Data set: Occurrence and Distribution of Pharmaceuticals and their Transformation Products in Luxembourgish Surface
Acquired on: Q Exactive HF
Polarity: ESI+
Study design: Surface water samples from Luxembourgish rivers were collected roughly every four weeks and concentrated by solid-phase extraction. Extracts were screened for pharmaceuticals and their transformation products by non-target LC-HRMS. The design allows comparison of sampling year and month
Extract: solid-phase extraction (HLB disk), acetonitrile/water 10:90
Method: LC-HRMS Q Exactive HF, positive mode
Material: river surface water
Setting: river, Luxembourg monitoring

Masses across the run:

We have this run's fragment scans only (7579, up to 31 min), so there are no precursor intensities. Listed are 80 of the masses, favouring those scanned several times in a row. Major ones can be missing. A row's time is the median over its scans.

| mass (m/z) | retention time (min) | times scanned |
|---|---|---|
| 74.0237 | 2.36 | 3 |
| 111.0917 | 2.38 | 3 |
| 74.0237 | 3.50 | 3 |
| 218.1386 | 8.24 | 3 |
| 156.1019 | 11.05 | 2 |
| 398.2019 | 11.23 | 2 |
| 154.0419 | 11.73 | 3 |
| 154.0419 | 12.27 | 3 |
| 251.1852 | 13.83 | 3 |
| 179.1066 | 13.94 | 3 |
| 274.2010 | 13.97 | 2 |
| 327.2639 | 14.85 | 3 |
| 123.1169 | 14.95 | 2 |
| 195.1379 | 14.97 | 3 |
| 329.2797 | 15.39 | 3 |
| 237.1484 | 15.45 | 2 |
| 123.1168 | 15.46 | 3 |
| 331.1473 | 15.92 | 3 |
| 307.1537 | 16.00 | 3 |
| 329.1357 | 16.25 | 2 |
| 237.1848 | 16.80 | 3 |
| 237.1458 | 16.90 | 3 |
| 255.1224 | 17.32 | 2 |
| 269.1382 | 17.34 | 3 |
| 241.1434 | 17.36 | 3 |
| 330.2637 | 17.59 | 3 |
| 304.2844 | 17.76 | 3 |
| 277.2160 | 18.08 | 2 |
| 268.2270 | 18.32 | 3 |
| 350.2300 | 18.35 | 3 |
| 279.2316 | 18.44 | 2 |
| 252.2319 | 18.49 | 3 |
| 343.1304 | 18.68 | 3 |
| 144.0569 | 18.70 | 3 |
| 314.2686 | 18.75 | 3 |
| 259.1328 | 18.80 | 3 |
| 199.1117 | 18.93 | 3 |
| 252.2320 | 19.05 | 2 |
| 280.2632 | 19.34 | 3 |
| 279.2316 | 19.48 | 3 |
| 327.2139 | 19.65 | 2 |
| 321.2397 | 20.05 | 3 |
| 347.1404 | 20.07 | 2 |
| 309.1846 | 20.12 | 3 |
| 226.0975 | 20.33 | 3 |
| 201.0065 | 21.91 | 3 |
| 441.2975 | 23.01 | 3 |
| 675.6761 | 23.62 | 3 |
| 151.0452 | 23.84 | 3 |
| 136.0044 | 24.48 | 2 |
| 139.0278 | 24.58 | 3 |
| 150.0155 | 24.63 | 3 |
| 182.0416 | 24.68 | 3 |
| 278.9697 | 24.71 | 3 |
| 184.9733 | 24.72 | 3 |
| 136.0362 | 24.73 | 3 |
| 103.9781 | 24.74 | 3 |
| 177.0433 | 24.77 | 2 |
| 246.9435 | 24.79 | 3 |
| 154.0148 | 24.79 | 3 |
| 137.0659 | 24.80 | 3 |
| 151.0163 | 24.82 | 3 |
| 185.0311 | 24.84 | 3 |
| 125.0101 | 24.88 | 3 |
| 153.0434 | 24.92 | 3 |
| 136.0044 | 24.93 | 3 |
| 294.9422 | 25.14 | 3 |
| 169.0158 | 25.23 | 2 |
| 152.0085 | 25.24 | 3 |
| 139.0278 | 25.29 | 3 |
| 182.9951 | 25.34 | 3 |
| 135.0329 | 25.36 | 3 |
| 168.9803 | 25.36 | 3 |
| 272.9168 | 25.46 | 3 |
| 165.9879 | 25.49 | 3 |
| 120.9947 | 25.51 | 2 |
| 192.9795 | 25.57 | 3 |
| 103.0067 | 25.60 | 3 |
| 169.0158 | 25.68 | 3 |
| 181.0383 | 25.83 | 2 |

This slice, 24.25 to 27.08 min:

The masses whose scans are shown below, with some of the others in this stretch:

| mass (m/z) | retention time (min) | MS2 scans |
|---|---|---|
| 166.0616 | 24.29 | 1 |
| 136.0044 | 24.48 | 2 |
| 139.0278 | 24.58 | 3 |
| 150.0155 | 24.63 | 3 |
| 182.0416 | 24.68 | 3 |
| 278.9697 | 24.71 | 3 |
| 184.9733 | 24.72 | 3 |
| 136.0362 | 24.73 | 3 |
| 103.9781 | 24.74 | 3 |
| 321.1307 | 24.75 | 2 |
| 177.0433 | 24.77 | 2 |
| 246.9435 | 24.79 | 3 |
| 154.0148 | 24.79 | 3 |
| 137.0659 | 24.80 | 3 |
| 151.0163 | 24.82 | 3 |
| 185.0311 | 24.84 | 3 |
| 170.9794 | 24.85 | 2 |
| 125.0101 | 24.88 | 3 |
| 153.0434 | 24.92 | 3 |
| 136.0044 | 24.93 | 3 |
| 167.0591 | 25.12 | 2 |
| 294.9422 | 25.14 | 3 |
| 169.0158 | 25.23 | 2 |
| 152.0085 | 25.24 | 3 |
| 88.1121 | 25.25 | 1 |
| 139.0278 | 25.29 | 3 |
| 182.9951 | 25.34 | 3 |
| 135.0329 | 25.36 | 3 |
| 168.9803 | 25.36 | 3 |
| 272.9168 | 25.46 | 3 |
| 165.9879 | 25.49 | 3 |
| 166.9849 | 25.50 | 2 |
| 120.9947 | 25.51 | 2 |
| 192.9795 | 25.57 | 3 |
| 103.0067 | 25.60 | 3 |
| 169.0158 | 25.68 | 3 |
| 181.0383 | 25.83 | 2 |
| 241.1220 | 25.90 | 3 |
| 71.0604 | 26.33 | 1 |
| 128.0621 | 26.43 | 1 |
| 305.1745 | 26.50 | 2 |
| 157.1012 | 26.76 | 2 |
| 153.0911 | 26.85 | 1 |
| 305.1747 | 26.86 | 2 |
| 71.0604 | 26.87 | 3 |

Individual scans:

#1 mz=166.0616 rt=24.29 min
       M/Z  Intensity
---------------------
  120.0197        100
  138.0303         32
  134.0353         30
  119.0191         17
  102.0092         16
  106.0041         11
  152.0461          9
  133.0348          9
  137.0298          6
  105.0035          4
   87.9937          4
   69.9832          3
Likely formula C7H7N3O2 ([M+H]+, ion C7H8N3O2+).
Assigned peaks: 106.0041 C4N3O+ (loss of C3H8O); 134.0353 C6H4N3O+ (loss of CH4O); 138.0303 C5H4N3O2+ (loss of C2H4); 152.0461 C6H6N3O2+ (loss of CH2)

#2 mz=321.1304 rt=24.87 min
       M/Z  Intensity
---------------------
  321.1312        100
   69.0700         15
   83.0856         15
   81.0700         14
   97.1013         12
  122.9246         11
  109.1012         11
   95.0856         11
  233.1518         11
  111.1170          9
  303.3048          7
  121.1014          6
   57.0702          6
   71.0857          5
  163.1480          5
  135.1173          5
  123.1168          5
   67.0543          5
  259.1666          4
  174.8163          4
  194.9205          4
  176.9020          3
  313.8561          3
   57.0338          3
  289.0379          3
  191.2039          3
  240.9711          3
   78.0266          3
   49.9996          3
Formula candidates: C21H21OS+, score 0.12. Small ions: 163.1480 C12H19+, 135.1173 C10H15+, 123.1168 C9H15+, 121.1014 C9H13+, 111.1170 C8H15+, 109.1012 C8H13+, 97.1013 C7H13+, 95.0856 C7H11+, 83.0856 C6H11+, 81.0700 C6H9+, 71.0857 C5H11+, 69.0700 C5H9+, 67.0543 C5H7+, 57.0702 C4H9+, 57.0338 C3H5O+.

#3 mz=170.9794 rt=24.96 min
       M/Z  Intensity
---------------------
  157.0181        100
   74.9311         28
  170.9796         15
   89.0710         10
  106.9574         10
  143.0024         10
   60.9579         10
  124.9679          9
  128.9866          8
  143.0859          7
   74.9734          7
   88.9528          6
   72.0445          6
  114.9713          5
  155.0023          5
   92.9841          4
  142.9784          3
Probably not a sample metabolite as such: chromium adduct ion, CrC2H7N4S+.

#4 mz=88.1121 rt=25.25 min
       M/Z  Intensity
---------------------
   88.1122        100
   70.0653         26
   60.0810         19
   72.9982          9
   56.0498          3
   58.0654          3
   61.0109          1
Likely formula C5H13N ([M+H]+, ion C5H14N+).

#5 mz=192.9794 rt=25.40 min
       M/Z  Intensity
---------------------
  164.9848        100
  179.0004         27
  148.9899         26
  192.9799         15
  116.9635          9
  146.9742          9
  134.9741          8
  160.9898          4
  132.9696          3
Probably not a sample metabolite as such: iron adduct ion, FeC4H9O5+.

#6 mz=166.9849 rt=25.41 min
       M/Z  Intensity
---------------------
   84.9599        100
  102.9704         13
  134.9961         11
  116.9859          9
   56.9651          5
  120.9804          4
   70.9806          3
Likely inorganic or metal-containing ion.

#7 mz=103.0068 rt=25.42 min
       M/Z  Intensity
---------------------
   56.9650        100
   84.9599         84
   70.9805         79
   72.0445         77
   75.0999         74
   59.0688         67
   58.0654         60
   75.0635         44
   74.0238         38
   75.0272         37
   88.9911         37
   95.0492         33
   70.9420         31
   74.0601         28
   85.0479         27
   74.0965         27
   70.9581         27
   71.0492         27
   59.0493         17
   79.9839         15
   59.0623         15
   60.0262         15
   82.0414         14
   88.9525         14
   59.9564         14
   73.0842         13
Probably not a sample metabolite as such: calcium adduct ion, CaC2H7O2+. This scan alone may not settle the call.

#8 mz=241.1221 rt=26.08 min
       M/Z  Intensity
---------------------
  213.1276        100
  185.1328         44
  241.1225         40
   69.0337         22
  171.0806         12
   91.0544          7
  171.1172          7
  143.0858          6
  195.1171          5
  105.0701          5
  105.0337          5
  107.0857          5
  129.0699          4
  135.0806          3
Composition C16H17O2+; not identified further.
Assigned peaks: 69.0337 C4H5O+; 91.0544 C7H7+; 105.0337 C7H5O+; 105.0701 C8H9+; 107.0857 C8H11+; 143.0858 C11H11+ (loss of C5H6O2); 171.0806 C12H11O+ (loss of C4H6O); 171.1172 C13H15+ (loss of C3H2O2); 185.1328 C14H17+ (loss of C2O2); 195.1171 C15H15+ (loss of CH2O2); 213.1276 C15H17O+ (loss of CO); 241.1225 precursor

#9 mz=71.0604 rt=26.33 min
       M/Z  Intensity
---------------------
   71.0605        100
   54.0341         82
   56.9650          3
[M+H]+ of C3H6N2; a weak lead is Aminopropionitrile, N#CCCN or something close to it. Class: Organonitrogen compounds.
Assigned peaks: 54.0341 C3H4N+ (loss of NH3); 71.0605 precursor
Structure candidates for C3H6N2 [M+H]+, most likely first: Aminopropionitrile, N#CCCN (0.47); other (0.53)

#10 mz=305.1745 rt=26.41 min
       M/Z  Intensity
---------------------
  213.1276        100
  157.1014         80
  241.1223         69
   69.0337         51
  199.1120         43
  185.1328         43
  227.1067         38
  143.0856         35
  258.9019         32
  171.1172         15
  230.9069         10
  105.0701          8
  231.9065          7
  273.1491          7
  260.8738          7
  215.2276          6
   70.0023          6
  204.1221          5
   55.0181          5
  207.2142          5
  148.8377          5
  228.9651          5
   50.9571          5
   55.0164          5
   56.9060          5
Composition C18H25O4+; not identified further.
Assigned peaks: 55.0181 C3H3O+; 69.0337 C4H5O+; 105.0701 C8H9+; 143.0856 C11H11+; 157.1014 C12H13+; 171.1172 C13H15+; 185.1328 C14H17+; 199.1120 C14H15O+; 213.1276 C15H17O+ (loss of C3H8O3); 227.1067 C15H15O2+; 241.1223 C16H17O2+; 273.1491 C17H21O3+ (loss of CH4O)

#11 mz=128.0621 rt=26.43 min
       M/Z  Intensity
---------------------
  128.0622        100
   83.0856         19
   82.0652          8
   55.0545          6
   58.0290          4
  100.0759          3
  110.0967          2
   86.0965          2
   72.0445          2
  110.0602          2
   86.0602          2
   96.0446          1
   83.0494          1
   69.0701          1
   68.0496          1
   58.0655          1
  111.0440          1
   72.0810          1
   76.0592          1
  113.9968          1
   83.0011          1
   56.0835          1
No annotation.

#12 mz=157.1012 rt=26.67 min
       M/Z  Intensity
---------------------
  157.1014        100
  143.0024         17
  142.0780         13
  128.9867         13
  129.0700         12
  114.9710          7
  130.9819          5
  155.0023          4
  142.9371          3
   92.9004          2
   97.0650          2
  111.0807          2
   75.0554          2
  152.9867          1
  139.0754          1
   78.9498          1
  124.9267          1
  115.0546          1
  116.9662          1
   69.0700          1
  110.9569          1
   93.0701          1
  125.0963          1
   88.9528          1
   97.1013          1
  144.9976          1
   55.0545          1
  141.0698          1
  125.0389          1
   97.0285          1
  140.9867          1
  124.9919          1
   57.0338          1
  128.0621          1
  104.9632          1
Ion formula probably C12H13+. Possibly formed in the source.

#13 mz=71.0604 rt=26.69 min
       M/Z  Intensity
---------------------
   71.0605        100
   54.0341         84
[M+H]+ of C3H6N2; a weak lead is Aminopropionitrile, N#CCCN or something close to it.
Assigned peaks: 54.0341 C3H4N+ (loss of NH3); 71.0605 precursor
Structure candidates for C3H6N2 [M+H]+, most likely first: Aminopropionitrile, N#CCCN (0.47); other (0.53)

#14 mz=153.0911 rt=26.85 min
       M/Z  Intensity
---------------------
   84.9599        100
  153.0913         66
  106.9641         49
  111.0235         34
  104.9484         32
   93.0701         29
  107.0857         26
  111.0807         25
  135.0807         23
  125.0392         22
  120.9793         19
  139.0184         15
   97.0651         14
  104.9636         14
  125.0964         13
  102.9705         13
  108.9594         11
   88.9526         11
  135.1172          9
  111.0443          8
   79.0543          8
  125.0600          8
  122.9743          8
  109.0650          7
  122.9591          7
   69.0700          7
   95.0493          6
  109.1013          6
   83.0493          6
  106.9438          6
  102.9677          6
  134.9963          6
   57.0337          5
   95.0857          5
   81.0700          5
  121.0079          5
Likely formula C9H12O2 ([M+H]+, ion C9H13O2+). Much of the strong signal is not assigned to this ion.

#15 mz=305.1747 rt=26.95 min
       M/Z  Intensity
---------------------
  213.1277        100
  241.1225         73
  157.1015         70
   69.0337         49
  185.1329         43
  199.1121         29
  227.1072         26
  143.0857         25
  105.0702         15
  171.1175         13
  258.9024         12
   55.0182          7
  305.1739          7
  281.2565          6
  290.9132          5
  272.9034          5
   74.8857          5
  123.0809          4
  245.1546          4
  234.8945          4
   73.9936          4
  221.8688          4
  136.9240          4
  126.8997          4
Composition C18H25O4+; not identified further.
Assigned peaks: 55.0182 C3H3O+; 69.0337 C4H5O+; 105.0702 C8H9+; 123.0809 C8H11O+; 143.0857 C11H11+; 157.1015 C12H13+; 171.1175 C13H15+; 185.1329 C14H17+; 199.1121 C14H15O+; 213.1277 C15H17O+ (loss of C3H8O3); 227.1072 C15H15O2+; 241.1225 C16H17O2+; 245.1546 C16H21O2+ (loss of C2H4O2); 305.1739 precursor

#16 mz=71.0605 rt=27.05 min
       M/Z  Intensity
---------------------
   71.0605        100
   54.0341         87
[M+H]+ of C3H6N2; a weak lead is Aminopropionitrile, N#CCCN or something close to it. Class: Organonitrogen compounds.
Assigned peaks: 54.0341 C3H4N+ (loss of NH3); 71.0605 precursor
Structure candidates for C3H6N2 [M+H]+, most likely first: Aminopropionitrile, N#CCCN (0.47); other (0.53)

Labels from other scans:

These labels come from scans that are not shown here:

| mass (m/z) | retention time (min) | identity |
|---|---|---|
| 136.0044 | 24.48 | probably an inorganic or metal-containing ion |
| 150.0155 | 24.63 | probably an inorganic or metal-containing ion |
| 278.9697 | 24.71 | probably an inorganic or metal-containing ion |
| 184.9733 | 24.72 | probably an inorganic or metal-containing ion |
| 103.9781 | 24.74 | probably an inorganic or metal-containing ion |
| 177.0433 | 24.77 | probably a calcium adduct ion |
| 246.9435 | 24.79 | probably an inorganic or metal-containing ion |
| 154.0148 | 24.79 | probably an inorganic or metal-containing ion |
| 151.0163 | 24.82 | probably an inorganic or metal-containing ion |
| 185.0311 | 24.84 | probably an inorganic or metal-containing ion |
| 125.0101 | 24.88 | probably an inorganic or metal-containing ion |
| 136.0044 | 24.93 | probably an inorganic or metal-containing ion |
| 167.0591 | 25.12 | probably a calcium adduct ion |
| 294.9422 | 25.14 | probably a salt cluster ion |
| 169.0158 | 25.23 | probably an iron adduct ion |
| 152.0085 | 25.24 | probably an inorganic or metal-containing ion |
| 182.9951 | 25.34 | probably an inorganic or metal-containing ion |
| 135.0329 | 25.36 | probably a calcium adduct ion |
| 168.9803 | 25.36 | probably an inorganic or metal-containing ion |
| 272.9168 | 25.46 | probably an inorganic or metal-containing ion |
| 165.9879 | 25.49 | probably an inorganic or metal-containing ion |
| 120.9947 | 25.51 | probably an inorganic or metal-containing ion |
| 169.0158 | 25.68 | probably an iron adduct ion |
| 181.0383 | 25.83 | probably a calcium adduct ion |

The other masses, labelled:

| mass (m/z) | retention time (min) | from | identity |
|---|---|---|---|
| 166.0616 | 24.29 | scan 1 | probably C7H7N3O2 [M+H]+ |
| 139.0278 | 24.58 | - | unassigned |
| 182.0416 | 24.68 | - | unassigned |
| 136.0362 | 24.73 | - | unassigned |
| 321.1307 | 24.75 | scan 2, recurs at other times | unassigned (perhaps background, or a peak's tail) |
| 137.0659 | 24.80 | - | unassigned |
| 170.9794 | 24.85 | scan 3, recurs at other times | probably a chromium adduct ion (perhaps background, or a peak's tail) |
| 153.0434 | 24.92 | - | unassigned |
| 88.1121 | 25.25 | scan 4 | probably C5H13N [M+H]+ |
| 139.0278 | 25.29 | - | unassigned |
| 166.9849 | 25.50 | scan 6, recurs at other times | probably an inorganic or metal-containing ion (perhaps background, or a peak's tail) |
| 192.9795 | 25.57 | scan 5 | probably an iron adduct ion |
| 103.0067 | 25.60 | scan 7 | probably a calcium adduct ion |
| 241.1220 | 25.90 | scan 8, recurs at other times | C16H17O2+ (perhaps background, or a peak's tail) |
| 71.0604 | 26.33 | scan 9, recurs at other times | tentatively Aminopropionitrile or an isomer, C3H6N2 [M+H]+ (perhaps background, or a peak's tail) |
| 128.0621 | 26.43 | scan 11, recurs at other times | unassigned (perhaps background, or a peak's tail) |
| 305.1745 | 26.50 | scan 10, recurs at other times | C18H25O4+ (perhaps background, or a peak's tail) |
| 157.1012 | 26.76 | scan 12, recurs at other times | tentatively C12H13+ (perhaps background, or a peak's tail) |
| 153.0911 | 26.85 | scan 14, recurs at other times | probably C9H12O2 [M+H]+ (the spectrum may be mixed) (perhaps background, or a peak's tail) |
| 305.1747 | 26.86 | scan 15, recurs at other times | C18H25O4+ (perhaps background, or a peak's tail) |
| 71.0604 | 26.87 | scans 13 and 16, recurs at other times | tentatively Aminopropionitrile or an isomer, C3H6N2 [M+H]+ (perhaps background, or a peak's tail) |